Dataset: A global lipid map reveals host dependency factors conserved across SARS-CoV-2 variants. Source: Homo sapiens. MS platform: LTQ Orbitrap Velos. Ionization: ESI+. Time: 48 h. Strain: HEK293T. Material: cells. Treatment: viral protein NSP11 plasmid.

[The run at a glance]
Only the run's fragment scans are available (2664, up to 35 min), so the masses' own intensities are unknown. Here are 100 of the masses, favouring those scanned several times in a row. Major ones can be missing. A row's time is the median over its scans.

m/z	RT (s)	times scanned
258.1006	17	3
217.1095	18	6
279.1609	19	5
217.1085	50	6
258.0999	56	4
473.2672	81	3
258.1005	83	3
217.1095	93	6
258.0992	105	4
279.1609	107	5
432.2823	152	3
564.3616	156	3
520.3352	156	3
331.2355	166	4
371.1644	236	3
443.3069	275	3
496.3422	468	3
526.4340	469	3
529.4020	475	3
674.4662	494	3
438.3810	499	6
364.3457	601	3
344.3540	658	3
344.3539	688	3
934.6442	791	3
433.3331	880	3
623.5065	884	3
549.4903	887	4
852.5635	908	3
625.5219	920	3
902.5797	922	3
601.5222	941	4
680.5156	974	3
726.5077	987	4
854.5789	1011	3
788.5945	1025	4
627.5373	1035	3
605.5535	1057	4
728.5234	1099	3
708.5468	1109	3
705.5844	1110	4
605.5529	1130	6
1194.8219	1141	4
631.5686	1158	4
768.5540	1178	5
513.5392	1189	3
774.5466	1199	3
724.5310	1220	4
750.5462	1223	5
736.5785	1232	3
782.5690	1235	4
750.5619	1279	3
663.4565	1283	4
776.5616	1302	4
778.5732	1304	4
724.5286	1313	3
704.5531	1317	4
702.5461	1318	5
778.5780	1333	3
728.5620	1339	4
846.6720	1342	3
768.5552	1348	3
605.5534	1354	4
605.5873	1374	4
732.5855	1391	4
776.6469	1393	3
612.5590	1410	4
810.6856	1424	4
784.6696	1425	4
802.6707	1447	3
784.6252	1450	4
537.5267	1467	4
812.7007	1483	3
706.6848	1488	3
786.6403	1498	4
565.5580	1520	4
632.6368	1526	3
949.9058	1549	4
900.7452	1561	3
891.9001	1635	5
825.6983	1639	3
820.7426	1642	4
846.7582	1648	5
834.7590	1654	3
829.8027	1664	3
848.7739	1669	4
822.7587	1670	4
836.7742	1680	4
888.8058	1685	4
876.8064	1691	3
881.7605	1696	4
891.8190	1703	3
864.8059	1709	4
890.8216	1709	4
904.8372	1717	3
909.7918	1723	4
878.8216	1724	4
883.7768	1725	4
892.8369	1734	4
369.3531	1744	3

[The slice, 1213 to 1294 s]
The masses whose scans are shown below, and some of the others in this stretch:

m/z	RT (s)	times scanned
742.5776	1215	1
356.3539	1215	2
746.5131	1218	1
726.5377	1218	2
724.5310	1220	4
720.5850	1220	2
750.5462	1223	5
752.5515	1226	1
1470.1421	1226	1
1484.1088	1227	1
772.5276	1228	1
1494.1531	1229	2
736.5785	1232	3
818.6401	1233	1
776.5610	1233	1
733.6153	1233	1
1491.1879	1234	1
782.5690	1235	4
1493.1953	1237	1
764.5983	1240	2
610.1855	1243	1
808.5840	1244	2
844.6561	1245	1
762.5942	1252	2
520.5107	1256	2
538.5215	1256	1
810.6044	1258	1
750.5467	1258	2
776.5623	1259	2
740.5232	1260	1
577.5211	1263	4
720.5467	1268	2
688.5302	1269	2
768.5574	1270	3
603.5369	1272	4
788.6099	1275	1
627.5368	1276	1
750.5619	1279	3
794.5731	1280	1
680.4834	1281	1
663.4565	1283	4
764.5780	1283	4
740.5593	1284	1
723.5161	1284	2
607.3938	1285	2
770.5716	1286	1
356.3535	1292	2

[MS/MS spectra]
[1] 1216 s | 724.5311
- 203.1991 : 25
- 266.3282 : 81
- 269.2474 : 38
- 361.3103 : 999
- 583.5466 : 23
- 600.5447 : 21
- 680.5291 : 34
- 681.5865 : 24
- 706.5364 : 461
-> Composition C41H75NO7P+; not identified further. A better scan would help confirm this.

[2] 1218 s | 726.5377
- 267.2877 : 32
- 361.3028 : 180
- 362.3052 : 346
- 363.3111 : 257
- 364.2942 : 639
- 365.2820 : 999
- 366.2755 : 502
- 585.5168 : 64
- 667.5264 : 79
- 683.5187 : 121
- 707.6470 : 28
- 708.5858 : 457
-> Ion formula probably C41H75NO7P+. The selected precursor is its M+2 isotope peak.

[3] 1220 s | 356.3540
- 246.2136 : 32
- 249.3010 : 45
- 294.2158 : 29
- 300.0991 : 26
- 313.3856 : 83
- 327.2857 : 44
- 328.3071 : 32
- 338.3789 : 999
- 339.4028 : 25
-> Composition C22H46NO2+; not identified further. Some main peaks are unassigned, so the spectrum may be mixed.

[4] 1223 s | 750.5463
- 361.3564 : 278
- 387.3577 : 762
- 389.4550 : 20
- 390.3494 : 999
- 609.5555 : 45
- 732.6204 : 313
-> Ion formula probably C43H77NO7P+. A better scan would help confirm this.

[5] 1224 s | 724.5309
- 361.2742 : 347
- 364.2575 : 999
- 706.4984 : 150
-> Composition C41H75NO7P+; not identified further. A better scan would help confirm this.

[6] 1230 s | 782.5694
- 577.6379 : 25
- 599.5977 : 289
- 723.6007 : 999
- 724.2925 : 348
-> Ion formula probably C42H82NNaO8P+. A better scan would help confirm this.

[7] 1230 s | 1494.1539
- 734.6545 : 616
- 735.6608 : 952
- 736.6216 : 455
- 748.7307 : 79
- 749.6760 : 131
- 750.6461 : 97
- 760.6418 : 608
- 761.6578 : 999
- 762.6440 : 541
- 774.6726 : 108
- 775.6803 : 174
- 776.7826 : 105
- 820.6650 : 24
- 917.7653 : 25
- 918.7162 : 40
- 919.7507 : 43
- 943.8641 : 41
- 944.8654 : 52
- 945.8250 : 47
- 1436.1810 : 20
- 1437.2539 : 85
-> Ion formula probably C80H164N2NaO16P2+. This ion alone may not settle the call. Some main peaks are unassigned, so the spectrum may be mixed.

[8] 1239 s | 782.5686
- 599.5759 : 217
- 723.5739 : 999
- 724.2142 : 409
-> Ion formula probably C42H82NNaO8P+. A better scan would help confirm this.

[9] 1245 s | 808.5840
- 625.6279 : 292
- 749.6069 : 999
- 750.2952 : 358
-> Composition C44H84NNaO8P+; not identified further. A better scan would help confirm this.

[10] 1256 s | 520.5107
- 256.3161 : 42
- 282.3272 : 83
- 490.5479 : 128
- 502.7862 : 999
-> Likely inorganic or metal-containing ion. A better scan would help confirm this.

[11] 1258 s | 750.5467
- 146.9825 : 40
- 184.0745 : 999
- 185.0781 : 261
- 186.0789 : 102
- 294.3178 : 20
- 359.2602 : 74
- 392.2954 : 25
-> Ion formula probably C43H77NO7P+. Class: Glycerophospholipids.
Fragment ions: m/z 184.0745 C5H15NO4P+ | m/z 359.2602 C23H35O3+

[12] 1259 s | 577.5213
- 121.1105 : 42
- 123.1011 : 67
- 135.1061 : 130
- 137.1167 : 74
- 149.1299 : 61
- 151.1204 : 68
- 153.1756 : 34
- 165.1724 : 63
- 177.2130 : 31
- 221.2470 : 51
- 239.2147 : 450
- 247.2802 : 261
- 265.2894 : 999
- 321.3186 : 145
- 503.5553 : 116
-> Ion formula probably C37H69O4+. Some main peaks are unassigned, so the spectrum may be mixed.

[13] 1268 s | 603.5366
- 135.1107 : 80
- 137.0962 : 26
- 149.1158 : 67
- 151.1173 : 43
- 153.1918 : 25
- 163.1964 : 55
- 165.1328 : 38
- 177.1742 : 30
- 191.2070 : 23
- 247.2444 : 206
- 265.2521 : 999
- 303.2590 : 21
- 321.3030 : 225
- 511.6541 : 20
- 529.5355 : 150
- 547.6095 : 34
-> Composition C39H71O4+; not identified further. A better scan would help confirm this.

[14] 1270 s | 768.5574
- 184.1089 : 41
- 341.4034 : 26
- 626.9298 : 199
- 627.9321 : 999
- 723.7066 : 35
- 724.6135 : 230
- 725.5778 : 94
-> Ion formula probably C43H79NO8P+. Some main peaks are unassigned, so the spectrum may be mixed.

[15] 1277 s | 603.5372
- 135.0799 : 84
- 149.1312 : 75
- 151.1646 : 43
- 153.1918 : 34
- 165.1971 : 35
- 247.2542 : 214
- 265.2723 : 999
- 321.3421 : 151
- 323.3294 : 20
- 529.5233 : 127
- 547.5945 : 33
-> Ion formula probably C39H71O4+. A better scan would help confirm this. Some main peaks are unassigned, so the spectrum may be mixed.

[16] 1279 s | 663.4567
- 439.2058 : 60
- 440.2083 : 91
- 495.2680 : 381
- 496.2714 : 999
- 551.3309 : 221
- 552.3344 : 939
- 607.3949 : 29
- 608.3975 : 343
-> [M+H]+ of C42H63O4P, probably Tris(2,4-di-tert-butylphenyl)phosphate, CC(C)(C)c1ccc(OP(=O)(Oc2ccc(C(C)(C)C)cc2C(C)(C)C)Oc2ccc(C(C)(C)C)cc2C(C)(C)C)c(C(C)(C)C)c1.

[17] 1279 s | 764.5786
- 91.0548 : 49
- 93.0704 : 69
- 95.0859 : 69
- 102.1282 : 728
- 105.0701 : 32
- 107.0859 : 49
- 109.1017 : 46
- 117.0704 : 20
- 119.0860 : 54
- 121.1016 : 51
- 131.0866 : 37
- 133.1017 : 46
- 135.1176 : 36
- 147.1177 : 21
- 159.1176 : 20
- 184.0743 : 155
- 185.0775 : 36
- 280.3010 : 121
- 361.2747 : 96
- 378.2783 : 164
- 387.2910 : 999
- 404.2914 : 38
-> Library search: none. No confident formula. By mass alone: 121.1016 C9H13+, 119.0860 C9H11+, 102.1282 C6H16N+, 95.0859 C7H11+, 93.0704 C7H9+.

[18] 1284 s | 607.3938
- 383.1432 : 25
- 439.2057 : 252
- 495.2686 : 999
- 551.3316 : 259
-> C38H56O4P+; most likely C38H55O4P as [M+H]+. No structure assigned. Class: Organic phosphoric acids and derivatives.
Fragment ions: m/z 439.2057 C26H32O4P+ | m/z 495.2686 C30H40O4P+ | m/z 551.3316 C34H48O4P+
Chance of each structure for C38H55O4P [M+H]+: 0.16 CC(C)(C)c1ccc(OP(=O)(Oc2ccc(C(C)(C)C)cc2C(C)(C)C)Oc2ccc(C(C)(C)C)cc2C(C)(C)C)cc1 (in silico) | 0.04 (2-tert-butylphenyl) bis(2,4-ditert-butylphenyl) phosphate, CC(C)(C)c1ccc(OP(=O)(Oc2ccccc2C(C)(C)C)Oc2ccc(C(C)(C)C)cc2C(C)(C)C)c(C(C)(C)C)c1 | 0.80 not listed

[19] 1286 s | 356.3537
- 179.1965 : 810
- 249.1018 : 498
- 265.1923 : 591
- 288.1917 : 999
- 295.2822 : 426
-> Composition C22H46NO2+; not identified further. Some main peaks are unassigned, so the spectrum may be mixed.

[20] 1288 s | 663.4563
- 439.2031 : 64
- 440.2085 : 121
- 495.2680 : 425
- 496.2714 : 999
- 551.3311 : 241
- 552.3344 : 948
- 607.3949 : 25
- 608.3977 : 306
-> [M+H]+ of C42H63O4P, probably Tris(2,4-di-tert-butylphenyl)phosphate, CC(C)(C)c1ccc(OP(=O)(Oc2ccc(C(C)(C)C)cc2C(C)(C)C)Oc2ccc(C(C)(C)C)cc2C(C)(C)C)c(C(C)(C)C)c1.

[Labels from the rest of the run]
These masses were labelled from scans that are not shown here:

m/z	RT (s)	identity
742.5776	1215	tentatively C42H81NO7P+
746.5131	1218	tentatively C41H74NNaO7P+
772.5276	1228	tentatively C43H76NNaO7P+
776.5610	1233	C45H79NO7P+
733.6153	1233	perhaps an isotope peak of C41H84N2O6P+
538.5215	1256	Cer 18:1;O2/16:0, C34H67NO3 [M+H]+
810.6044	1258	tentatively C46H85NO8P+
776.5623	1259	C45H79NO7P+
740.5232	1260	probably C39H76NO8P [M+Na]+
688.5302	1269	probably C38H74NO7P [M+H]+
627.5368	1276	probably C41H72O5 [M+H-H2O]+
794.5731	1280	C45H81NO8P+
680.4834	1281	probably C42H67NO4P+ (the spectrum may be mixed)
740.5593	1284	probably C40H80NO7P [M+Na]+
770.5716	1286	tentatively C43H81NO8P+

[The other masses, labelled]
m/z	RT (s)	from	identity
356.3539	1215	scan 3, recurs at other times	probably C22H46NO2+ (the spectrum may be mixed) (perhaps background, or a peak's tail)
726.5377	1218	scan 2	perhaps an isotope peak of C41H75NO7P+
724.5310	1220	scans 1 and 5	probably C41H75NO7P+
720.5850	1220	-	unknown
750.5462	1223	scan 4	tentatively C43H77NO7P+
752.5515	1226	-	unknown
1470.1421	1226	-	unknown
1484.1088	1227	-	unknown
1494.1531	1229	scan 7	tentatively C80H164N2NaO16P2+ (the spectrum may be mixed)
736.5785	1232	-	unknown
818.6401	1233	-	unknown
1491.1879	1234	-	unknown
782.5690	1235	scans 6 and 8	tentatively C42H82NNaO8P+
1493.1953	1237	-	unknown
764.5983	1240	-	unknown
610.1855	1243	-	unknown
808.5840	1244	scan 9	probably C44H84NNaO8P+
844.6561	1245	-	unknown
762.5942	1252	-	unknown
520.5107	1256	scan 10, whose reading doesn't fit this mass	unknown
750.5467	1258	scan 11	tentatively C43H77NO7P+
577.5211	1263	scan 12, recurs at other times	tentatively C37H69O4+ (the spectrum may be mixed) (perhaps background, or a peak's tail)
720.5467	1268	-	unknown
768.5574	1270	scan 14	tentatively C43H79NO8P+ (the spectrum may be mixed)
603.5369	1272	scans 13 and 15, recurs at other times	probably C39H71O4+ (perhaps background, or a peak's tail)
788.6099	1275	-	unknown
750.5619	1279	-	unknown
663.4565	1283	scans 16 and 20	likely Tris(2,4-di-tert-butylphenyl)phosphate, C42H63O4P [M+H]+, usually a lab contaminant
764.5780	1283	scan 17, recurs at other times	unknown (perhaps background, or a peak's tail)
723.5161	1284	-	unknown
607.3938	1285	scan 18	probably C38H55O4P [M+H]+
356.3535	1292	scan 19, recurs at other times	probably C22H46NO2+ (the spectrum may be mixed) (perhaps background, or a peak's tail)